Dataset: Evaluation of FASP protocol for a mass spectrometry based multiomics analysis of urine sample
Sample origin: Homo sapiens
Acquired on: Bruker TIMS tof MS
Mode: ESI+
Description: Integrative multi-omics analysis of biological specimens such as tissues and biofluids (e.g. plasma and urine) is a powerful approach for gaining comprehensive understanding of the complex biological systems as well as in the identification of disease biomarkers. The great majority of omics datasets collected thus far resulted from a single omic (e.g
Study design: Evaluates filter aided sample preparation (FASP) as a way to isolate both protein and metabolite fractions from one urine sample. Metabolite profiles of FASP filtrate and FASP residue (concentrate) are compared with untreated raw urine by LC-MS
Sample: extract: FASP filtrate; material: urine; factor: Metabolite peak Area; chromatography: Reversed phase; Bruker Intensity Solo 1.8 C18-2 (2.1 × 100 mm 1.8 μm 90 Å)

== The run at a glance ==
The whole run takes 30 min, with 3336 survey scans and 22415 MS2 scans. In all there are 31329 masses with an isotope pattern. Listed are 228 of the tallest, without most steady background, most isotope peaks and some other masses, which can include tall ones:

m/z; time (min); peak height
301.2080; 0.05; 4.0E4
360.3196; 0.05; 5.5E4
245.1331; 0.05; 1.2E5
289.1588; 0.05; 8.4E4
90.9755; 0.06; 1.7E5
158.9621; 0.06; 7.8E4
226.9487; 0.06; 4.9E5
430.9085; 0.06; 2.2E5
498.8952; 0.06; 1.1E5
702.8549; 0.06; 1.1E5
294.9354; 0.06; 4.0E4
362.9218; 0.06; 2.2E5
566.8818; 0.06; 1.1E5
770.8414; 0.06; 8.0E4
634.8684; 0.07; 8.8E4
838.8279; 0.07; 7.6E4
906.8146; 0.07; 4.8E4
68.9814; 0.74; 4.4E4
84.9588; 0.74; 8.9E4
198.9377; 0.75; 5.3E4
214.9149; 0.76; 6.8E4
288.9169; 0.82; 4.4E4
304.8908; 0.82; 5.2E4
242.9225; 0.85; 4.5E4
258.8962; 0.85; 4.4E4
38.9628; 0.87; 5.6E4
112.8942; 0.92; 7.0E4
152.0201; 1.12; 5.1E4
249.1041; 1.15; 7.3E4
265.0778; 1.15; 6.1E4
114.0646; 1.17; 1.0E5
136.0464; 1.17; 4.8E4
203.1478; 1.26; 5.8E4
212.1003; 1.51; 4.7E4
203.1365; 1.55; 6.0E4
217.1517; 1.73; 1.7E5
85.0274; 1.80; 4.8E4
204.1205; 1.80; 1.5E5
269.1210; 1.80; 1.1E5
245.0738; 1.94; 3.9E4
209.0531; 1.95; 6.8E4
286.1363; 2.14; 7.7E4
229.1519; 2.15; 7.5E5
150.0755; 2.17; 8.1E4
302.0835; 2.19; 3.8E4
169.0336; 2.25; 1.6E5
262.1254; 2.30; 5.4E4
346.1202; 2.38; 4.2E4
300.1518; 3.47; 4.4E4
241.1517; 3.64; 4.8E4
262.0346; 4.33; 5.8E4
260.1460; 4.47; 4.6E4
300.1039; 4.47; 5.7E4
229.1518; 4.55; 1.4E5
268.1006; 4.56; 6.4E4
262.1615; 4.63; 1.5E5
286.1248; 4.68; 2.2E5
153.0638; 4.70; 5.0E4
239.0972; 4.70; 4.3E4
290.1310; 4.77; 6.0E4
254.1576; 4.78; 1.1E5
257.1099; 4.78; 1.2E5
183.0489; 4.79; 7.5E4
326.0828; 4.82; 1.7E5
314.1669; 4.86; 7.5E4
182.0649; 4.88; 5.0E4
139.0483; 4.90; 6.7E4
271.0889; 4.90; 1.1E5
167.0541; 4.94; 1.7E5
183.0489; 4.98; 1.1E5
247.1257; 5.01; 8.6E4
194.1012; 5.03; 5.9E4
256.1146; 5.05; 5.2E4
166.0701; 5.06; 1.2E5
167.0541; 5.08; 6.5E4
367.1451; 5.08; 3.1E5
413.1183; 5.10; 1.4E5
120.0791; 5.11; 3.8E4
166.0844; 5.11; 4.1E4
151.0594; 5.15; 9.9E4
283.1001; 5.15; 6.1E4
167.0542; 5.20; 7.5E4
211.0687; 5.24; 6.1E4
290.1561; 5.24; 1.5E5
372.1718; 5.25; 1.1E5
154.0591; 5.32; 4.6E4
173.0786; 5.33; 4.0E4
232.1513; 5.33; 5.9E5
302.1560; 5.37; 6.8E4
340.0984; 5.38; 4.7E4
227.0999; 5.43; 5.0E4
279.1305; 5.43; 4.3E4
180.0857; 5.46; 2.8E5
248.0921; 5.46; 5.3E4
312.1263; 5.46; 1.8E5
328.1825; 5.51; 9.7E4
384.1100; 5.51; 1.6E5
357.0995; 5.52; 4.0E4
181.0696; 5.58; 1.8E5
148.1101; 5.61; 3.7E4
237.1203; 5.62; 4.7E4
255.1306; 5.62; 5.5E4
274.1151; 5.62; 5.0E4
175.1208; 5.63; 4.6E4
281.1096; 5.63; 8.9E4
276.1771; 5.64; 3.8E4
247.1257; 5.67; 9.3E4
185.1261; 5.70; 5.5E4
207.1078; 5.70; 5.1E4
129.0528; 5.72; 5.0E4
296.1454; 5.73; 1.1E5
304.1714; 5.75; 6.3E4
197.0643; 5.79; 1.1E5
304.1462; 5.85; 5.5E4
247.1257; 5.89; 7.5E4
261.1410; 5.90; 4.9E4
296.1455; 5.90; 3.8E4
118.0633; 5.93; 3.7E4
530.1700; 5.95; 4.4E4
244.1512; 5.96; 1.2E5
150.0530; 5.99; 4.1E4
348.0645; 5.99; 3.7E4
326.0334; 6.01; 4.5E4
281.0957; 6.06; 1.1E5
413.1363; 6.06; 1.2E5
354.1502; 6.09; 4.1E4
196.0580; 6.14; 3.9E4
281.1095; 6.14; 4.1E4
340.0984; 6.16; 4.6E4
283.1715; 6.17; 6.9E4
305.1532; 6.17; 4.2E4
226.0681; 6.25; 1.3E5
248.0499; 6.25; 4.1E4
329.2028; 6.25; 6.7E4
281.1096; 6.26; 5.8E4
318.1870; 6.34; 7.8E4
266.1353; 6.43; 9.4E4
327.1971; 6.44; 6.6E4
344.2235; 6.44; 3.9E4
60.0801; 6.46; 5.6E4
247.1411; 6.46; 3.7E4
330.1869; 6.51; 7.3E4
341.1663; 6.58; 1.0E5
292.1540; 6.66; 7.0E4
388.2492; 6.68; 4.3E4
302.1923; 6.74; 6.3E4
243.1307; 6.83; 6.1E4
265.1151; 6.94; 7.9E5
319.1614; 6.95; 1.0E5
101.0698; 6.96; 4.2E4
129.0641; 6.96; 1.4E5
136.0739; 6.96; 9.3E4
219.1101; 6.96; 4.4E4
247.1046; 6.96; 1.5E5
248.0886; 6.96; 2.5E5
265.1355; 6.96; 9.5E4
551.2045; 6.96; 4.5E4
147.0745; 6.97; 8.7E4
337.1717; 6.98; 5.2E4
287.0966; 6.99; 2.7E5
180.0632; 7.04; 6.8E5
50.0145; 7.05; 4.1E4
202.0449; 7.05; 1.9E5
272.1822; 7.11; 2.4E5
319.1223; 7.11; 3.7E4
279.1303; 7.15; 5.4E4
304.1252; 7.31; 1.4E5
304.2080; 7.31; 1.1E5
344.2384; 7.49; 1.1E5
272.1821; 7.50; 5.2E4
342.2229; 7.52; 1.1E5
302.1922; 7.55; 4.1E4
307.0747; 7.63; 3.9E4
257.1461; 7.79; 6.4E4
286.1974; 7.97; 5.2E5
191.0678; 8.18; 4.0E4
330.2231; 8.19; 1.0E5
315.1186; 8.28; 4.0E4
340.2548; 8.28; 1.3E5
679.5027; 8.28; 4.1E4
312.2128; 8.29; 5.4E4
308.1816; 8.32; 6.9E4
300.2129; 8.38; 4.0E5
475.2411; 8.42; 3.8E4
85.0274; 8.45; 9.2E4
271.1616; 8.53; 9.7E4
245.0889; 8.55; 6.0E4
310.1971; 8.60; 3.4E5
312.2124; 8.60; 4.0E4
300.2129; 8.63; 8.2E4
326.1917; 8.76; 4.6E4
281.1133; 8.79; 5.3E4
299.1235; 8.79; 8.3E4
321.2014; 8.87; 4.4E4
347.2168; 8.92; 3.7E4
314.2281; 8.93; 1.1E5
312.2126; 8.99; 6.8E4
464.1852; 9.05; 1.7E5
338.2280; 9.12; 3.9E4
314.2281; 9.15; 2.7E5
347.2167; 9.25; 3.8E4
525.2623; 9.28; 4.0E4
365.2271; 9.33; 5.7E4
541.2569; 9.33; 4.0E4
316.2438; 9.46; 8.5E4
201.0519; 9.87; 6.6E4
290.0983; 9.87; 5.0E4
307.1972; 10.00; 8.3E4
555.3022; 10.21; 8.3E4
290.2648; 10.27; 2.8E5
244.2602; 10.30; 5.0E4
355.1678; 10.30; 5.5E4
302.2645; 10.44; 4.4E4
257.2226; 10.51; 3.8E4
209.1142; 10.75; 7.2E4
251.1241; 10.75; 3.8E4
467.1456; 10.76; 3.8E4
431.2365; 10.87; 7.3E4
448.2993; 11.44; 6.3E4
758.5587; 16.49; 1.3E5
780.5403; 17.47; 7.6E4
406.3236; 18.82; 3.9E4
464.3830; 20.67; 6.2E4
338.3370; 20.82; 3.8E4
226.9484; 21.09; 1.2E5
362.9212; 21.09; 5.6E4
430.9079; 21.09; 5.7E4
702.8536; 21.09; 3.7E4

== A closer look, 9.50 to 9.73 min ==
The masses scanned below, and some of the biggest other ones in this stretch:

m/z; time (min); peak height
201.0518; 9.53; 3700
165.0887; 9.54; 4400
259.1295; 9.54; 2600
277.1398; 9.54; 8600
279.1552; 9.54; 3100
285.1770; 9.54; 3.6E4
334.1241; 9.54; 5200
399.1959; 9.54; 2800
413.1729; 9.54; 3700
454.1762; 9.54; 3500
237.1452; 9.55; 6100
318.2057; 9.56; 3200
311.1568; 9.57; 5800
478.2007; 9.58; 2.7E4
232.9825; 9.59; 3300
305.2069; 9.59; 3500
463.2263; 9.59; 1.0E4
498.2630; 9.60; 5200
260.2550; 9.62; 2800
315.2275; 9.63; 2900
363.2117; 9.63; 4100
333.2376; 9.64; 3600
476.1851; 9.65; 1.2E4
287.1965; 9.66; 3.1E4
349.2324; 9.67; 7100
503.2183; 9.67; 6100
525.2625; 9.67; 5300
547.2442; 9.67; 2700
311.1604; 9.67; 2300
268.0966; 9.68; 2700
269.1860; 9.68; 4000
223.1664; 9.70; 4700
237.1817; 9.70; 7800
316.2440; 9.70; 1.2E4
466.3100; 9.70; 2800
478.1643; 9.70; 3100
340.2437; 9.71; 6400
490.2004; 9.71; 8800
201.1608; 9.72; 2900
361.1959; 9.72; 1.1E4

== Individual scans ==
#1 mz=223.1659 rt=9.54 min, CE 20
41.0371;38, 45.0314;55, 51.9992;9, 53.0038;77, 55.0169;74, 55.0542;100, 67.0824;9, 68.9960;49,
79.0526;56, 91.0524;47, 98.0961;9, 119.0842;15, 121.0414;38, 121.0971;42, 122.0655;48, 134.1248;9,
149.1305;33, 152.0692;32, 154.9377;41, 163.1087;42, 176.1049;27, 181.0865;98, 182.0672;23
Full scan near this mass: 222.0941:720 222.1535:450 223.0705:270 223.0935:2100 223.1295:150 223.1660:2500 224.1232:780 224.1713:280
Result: Best ion formula, uncertain: C14H23O2+. This scan alone may not settle the call. Confidence 0.83. The spectrum may be mixed.
Assigned peaks:
149.1305 C11H17+ (loss of C3H6O2)
119.0842 C9H11+
91.0524 C7H7+
79.0526 C6H7+
68.9960 C3HO2+
55.0542 C4H7+
55.0169 C3H3O+
53.0038 C3HO+
45.0314 C2H5O+
41.0371 C3H5+

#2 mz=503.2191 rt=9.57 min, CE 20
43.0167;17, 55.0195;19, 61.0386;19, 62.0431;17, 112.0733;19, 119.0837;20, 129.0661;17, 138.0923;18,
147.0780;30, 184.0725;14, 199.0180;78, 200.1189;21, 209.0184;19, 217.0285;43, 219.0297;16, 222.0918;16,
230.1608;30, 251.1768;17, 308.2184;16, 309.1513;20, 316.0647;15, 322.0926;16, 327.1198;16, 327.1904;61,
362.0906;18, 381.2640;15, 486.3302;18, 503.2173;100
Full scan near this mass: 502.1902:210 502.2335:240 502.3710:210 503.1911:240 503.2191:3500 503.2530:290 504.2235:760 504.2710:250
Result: Best ion formula, uncertain: C25H36NaO9+. This scan alone may not settle the call. Confidence 0.72.
Assigned peaks:
503.2173 C25H36NaO9+ (precursor)
327.1904 C19H28NaO3+
327.1198 C17H20NaO5+
309.1513 C13H25O8+
219.0297 C11H7O5+
209.0184 C11H6NaO3+
55.0195 C3H3O+
43.0167 C2H3O+

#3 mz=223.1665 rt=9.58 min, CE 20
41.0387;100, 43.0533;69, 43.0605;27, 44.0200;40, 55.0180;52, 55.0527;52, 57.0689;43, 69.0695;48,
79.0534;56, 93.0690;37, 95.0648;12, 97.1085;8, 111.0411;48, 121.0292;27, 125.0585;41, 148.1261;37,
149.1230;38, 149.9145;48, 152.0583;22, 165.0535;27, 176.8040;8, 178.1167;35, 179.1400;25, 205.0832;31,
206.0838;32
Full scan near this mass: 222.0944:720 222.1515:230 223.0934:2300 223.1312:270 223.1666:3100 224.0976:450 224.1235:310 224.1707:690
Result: Best ion formula, uncertain: C14H23O2+. This scan alone may not settle the call. Confidence 0.83. The spectrum may be mixed.
Assigned peaks:
179.1400 C12H19O+ (loss of C2H4O)
125.0585 C7H9O2+ (loss of C7H14)
93.0690 C7H9+
79.0534 C6H7+
69.0695 C5H9+
57.0689 C4H9+
55.0527 C4H7+
55.0180 C3H3O+
43.0533 C3H7+
41.0387 C3H5+

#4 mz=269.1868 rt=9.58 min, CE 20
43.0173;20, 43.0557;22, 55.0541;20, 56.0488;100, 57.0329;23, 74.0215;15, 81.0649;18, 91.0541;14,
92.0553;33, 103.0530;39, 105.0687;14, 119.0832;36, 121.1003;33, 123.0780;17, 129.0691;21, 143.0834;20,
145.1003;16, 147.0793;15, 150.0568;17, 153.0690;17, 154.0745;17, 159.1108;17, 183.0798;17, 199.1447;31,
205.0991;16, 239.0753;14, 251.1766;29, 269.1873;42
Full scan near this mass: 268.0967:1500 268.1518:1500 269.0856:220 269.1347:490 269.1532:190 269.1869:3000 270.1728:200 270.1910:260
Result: Mass differences fit H2O to 251.1766. Small ions: 74.0215 C2H4NO2+, 57.0329 C3H5O+, 56.0488 C3H6N+, 55.0541 C4H7+, 43.0557 C3H7+, 43.0173 C2H3O+. Formula candidates: C14H25N2O3+, score 0.11. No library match.

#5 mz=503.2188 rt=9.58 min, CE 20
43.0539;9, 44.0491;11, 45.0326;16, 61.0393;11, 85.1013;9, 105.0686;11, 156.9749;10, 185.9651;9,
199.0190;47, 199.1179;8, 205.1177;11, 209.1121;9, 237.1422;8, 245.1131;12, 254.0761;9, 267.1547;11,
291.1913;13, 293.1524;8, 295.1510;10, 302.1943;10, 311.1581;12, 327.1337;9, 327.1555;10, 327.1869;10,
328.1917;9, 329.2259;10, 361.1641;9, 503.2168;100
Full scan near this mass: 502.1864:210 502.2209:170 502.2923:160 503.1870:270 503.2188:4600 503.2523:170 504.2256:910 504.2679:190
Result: Best ion formula, uncertain: C25H36NaO9+. This scan alone may not settle the call. Confidence 0.72.
Assigned peaks:
503.2168 C25H36NaO9+ (precursor)
311.1581 C18H24NaO3+
293.1524 C18H22NaO2+
237.1422 C12H22NaO3+
209.1121 C10H18NaO3+
205.1177 C11H18NaO2+
85.1013 C6H13+
45.0326 C2H5O+
43.0539 C3H7+

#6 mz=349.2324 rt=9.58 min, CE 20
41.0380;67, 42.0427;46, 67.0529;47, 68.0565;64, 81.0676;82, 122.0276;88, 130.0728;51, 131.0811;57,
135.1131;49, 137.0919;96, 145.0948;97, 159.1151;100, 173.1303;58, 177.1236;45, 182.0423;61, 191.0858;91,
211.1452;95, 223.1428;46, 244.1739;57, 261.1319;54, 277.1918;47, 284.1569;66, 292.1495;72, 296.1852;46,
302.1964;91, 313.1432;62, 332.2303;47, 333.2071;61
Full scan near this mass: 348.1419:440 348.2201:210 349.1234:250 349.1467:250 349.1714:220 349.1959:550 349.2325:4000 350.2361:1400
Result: Best ion formula, uncertain: C21H33O4+. This scan alone may not settle the call. Much of the strong signal is not assigned to this ion.

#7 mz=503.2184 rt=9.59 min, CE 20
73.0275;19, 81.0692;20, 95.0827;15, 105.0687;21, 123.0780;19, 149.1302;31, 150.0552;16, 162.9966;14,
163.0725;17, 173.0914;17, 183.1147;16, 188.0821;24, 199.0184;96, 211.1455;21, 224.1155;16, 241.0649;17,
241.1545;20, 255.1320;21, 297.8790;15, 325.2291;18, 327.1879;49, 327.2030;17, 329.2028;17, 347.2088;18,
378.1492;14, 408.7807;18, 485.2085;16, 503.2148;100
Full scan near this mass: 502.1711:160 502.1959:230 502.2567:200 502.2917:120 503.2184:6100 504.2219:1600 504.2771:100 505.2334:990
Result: Mass differences fit H2O to 485.2085, C6H8O6 to 327.1879. Small ions: 73.0275 C3H5O2+. Formula candidates: C20H36N2NaO11+, score 0.23; C22H35N2O11+, score 0.19. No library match.

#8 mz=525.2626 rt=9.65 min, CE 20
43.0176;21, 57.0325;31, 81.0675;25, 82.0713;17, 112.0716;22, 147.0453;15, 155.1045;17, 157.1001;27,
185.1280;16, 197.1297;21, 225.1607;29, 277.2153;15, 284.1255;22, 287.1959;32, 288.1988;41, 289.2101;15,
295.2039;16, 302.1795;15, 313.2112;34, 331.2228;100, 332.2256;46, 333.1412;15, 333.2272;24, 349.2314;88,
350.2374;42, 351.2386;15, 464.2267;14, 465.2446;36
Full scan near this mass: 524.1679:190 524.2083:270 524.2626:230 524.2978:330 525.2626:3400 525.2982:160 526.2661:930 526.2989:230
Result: Composition C27H41O10+; not identified further. This scan alone may not settle the call. Confidence 0.95.
Assigned peaks:
465.2446 C25H37O8+ (loss of C2H4O2)
349.2314 C21H33O4+
333.2272 C17H33O6+
331.2228 C21H31O3+
313.2112 C21H29O2+
295.2039 C21H27O+
287.1959 C19H27O2+
277.2153 C18H29O2+
225.1607 C17H21+
197.1297 C15H17+
157.1001 C12H13+
155.1045 C9H15O2+
57.0325 C3H5O+
43.0176 C2H3O+
Chance of each structure:
CC12CC(=O)C3C(CCC4CC(OC5OC(C(=O)O)C(O)C(O)C5O)CCC43C)C1CCC2C(=O)CO as [M+H]+: 0.12
Cortolone-3-glucuronide, CC12CC(OC3OC(C(=O)O)C(O)C(O)C3O)CCC1CCC1C2C(=O)CC2(C)C1CCC2(O)C(O)CO as [M+H-H2O]+: 0.05
something else: 0.83

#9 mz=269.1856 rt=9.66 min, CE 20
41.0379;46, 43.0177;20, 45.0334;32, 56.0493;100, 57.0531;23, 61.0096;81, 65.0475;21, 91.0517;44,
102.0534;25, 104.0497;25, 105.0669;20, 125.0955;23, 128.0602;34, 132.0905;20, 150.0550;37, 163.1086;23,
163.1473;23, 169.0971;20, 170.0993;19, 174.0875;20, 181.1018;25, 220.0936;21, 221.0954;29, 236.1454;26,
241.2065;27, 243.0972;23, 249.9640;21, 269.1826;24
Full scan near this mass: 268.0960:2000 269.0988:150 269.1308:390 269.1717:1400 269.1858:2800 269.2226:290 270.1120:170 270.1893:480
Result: Small ions: 102.0534 C4H8NO2+, 56.0493 C3H6N+, 45.0334 C2H5O+, 43.0177 C2H3O+, 41.0379 C3H5+. No confident formula. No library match. The spectrum may be mixed.

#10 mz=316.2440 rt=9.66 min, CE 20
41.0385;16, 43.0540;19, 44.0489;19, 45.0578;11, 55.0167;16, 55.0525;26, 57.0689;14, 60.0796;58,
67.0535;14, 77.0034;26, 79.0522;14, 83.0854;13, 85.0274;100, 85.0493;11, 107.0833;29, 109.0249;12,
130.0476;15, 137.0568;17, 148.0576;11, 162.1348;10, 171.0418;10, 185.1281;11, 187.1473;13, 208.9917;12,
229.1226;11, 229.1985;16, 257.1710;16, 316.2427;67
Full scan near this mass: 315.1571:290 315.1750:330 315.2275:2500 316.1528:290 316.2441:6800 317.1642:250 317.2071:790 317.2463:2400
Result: Best ion formula, uncertain: C17H34NO4+. Confidence 0.69.
Assigned peaks:
257.1710 C14H25O4+ (loss of C3H9N)
187.1473 C14H19+
130.0476 C5H8NO3+
107.0833 C8H11+
85.0274 C4H5O2+
83.0854 C6H11+
79.0522 C6H7+
67.0535 C5H7+
60.0796 C3H10N+
57.0689 C4H9+
55.0525 C4H7+
55.0167 C3H3O+
44.0489 C2H6N+
43.0540 C3H7+
41.0385 C3H5+

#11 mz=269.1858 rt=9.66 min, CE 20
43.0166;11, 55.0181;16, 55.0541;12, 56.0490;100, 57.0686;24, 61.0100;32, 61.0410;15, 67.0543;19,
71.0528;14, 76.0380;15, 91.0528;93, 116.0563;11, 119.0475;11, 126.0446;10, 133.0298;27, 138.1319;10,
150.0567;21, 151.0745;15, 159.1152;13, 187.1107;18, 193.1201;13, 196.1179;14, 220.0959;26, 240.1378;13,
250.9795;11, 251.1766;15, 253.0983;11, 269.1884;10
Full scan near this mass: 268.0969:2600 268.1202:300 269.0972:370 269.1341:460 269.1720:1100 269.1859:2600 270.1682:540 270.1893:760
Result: Mass differences fit H2O to 251.1766. Small ions: 76.0380 C2H6NO2+, 57.0686 C4H9+, 56.0490 C3H6N+, 55.0541 C4H7+, 55.0181 C3H3O+, 43.0166 C2H3O+. No confident formula. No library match.

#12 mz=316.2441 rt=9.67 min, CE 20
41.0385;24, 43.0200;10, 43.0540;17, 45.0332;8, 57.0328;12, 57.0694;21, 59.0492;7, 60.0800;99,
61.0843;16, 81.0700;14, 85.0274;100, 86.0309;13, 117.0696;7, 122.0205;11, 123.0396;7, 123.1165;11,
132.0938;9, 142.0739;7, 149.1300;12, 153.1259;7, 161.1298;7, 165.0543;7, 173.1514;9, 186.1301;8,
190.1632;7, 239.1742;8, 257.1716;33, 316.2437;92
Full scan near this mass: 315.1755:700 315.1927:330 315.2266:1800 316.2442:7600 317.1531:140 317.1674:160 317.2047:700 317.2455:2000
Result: Composition C17H34NO4+; not identified further. Confidence 0.91. Class: Fatty Acyls.
Assigned peaks:
316.2437 C17H34NO4+ (precursor)
257.1716 C14H25O4+ (loss of C3H9N)
173.1514 C10H21O2+
161.1298 C12H17+
153.1259 C10H17O+
149.1300 C11H17+
123.1165 C9H15+
117.0696 C9H9+
85.0274 C4H5O2+
81.0700 C6H9+
60.0800 C3H10N+
59.0492 C3H7O+
57.0694 C4H9+
57.0328 C3H5O+
45.0332 C2H5O+
43.0540 C3H7+
41.0385 C3H5+

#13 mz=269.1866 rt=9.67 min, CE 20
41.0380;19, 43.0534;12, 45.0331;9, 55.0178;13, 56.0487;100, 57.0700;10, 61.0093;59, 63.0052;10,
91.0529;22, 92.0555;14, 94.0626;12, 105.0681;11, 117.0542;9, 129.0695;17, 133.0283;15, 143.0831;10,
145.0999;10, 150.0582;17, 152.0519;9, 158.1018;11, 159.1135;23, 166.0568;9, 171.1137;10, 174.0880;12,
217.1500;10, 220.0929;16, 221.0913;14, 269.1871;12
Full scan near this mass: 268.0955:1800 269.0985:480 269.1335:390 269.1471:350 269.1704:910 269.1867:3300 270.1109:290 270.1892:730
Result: Small ions: 57.0700 C4H9+, 56.0487 C3H6N+, 55.0178 C3H3O+, 45.0331 C2H5O+, 43.0534 C3H7+, 41.0380 C3H5+. No confident formula. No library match.

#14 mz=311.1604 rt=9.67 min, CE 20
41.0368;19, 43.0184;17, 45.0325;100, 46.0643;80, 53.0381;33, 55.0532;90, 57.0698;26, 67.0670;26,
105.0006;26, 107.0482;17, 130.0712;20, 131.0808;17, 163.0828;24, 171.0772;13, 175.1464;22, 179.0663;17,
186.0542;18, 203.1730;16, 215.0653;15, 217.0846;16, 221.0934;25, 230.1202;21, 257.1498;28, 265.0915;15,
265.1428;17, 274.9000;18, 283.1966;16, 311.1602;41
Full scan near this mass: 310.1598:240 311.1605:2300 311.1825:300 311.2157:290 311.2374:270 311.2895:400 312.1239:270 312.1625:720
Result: Small ions: 57.0698 C4H9+, 55.0532 C4H7+, 46.0643 C2H8N+, 45.0325 C2H5O+, 43.0184 C2H3O+, 41.0368 C3H5+. Formula candidates: C15H23N2O5+, score 0.08. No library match.

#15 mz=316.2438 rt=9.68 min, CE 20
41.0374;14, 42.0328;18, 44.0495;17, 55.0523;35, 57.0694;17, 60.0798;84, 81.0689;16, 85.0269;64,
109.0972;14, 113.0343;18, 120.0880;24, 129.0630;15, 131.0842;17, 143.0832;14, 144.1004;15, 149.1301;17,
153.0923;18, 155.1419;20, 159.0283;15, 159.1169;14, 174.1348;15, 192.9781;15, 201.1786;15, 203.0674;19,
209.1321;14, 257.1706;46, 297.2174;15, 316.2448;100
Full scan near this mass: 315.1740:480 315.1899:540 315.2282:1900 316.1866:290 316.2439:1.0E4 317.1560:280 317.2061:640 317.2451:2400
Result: Best ion formula, uncertain: C17H34NO4+. Confidence 0.69.
Assigned peaks:
316.2448 C17H34NO4+ (precursor)
257.1706 C14H25O4+ (loss of C3H9N)
159.1169 C12H15+
155.1419 C10H19O+
149.1301 C11H17+
144.1004 C7H14NO2+
143.0832 C11H11+
131.0842 C10H11+
85.0269 C4H5O2+
81.0689 C6H9+
60.0798 C3H10N+
57.0694 C4H9+
55.0523 C4H7+
44.0495 C2H6N+
42.0328 C2H4N+
41.0374 C3H5+

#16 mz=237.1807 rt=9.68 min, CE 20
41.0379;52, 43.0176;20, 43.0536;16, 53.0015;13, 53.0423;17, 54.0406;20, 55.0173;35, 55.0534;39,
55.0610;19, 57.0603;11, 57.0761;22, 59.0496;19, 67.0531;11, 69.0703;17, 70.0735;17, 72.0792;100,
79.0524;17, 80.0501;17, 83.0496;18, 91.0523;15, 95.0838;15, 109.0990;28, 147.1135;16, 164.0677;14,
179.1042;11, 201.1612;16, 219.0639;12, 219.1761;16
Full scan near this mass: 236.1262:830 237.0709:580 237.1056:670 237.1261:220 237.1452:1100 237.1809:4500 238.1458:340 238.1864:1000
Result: Composition C15H25O2+; not identified further. This scan alone may not settle the call. Confidence 0.95.
Assigned peaks:
201.1612 C15H21+ (loss of 2 H2O)
179.1042 C11H15O2+ (loss of C4H10)
109.0990 C8H13+
95.0838 C7H11+
91.0523 C7H7+
83.0496 C5H7O+
79.0524 C6H7+
69.0703 C5H9+
67.0531 C5H7+
59.0496 C3H7O+
55.0534 C4H7+
55.0173 C3H3O+
53.0015 C3HO+
43.0536 C3H7+
43.0176 C2H3O+
41.0379 C3H5+

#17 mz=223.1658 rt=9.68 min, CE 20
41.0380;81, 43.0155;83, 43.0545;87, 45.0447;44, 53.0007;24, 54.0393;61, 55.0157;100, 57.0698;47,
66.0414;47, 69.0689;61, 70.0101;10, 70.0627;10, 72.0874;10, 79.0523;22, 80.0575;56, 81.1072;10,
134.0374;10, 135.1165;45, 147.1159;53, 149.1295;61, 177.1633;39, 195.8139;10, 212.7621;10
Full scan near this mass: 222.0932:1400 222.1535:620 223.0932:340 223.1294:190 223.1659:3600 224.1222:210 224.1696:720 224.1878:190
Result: Ion C14H23O2+, likely [M+H]+ of C14H22O2; structure open. This scan alone may not settle the call. Confidence 0.84.
Assigned peaks:
177.1633 C13H21+ (loss of CH2O2)
147.1159 C11H15+ (loss of C3H8O2)
135.1165 C10H15+ (loss of C4H8O2)
79.0523 C6H7+
69.0689 C5H9+
57.0698 C4H9+
55.0157 C3H3O+
53.0007 C3HO+
43.0545 C3H7+
41.0380 C3H5+

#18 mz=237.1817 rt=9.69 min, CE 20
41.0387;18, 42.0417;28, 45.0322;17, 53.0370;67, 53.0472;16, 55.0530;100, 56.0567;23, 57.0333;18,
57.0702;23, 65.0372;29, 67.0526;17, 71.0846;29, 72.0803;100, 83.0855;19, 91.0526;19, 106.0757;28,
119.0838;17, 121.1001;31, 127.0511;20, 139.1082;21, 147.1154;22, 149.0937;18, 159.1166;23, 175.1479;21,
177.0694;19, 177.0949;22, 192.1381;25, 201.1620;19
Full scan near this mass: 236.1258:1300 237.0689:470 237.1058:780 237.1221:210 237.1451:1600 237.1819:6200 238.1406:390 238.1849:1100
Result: Composition C15H25O2+; not identified further. This scan alone may not settle the call. Confidence 0.96.
Assigned peaks:
201.1620 C15H21+ (loss of 2 H2O)
175.1479 C13H19+ (loss of C2H6O2)
159.1166 C12H15+
149.0937 C10H13O+ (loss of C5H12O)
147.1154 C11H15+ (loss of C4H10O2)
121.1001 C9H13+
119.0838 C9H11+
91.0526 C7H7+
83.0855 C6H11+
71.0846 C5H11+
67.0526 C5H7+
65.0372 C5H5+
57.0702 C4H9+
57.0333 C3H5O+
55.0530 C4H7+
53.0370 C4H5+
45.0322 C2H5O+
41.0387 C3H5+

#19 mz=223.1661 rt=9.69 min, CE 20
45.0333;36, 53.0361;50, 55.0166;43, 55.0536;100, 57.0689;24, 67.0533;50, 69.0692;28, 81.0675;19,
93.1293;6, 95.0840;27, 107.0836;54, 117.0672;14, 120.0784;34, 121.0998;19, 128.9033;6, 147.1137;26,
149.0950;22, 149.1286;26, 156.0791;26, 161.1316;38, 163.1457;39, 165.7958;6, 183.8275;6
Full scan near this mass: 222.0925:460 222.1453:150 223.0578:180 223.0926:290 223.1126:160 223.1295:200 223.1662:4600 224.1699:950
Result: Composition C14H23O2+; not identified further. This scan alone may not settle the call. Confidence 0.95.
Assigned peaks:
163.1457 C12H19+ (loss of C2H4O2)
161.1316 C12H17+ (loss of C2H6O2)
149.0950 C10H13O+ (loss of C4H10O)
121.0998 C9H13+
107.0836 C8H11+
95.0840 C7H11+
69.0692 C5H9+
67.0533 C5H7+
57.0689 C4H9+
55.0536 C4H7+
55.0166 C3H3O+
45.0333 C2H5O+

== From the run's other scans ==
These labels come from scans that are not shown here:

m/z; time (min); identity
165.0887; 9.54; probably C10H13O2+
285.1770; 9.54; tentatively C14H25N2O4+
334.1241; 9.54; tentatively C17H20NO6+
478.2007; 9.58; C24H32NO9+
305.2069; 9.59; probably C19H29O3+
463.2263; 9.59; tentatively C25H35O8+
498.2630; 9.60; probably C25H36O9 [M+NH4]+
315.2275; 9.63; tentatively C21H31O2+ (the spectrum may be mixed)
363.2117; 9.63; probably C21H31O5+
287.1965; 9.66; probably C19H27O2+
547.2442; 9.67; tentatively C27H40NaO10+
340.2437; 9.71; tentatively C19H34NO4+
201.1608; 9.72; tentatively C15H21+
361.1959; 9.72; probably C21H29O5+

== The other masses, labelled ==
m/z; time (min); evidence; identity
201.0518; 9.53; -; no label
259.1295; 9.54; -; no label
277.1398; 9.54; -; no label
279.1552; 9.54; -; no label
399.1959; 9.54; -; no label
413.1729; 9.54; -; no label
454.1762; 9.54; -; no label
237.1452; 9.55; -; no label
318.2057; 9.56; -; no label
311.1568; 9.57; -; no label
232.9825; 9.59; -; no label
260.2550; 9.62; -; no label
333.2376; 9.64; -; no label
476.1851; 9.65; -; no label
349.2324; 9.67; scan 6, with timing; C21H33O4+, probably an in-source fragment of the molecule that gives 525.2625 (C27H41O10+)
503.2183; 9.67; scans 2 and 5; tentatively C25H36NaO9+
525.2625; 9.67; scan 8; probably C27H41O10+
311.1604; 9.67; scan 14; no label
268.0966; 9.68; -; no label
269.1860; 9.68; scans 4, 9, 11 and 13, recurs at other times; no label (perhaps background, or a peak's tail)
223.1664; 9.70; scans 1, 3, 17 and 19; probably C14H22O2 [M+H]+
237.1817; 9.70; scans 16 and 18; probably C15H25O2+
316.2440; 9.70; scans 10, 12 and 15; tentatively C17H34NO4+
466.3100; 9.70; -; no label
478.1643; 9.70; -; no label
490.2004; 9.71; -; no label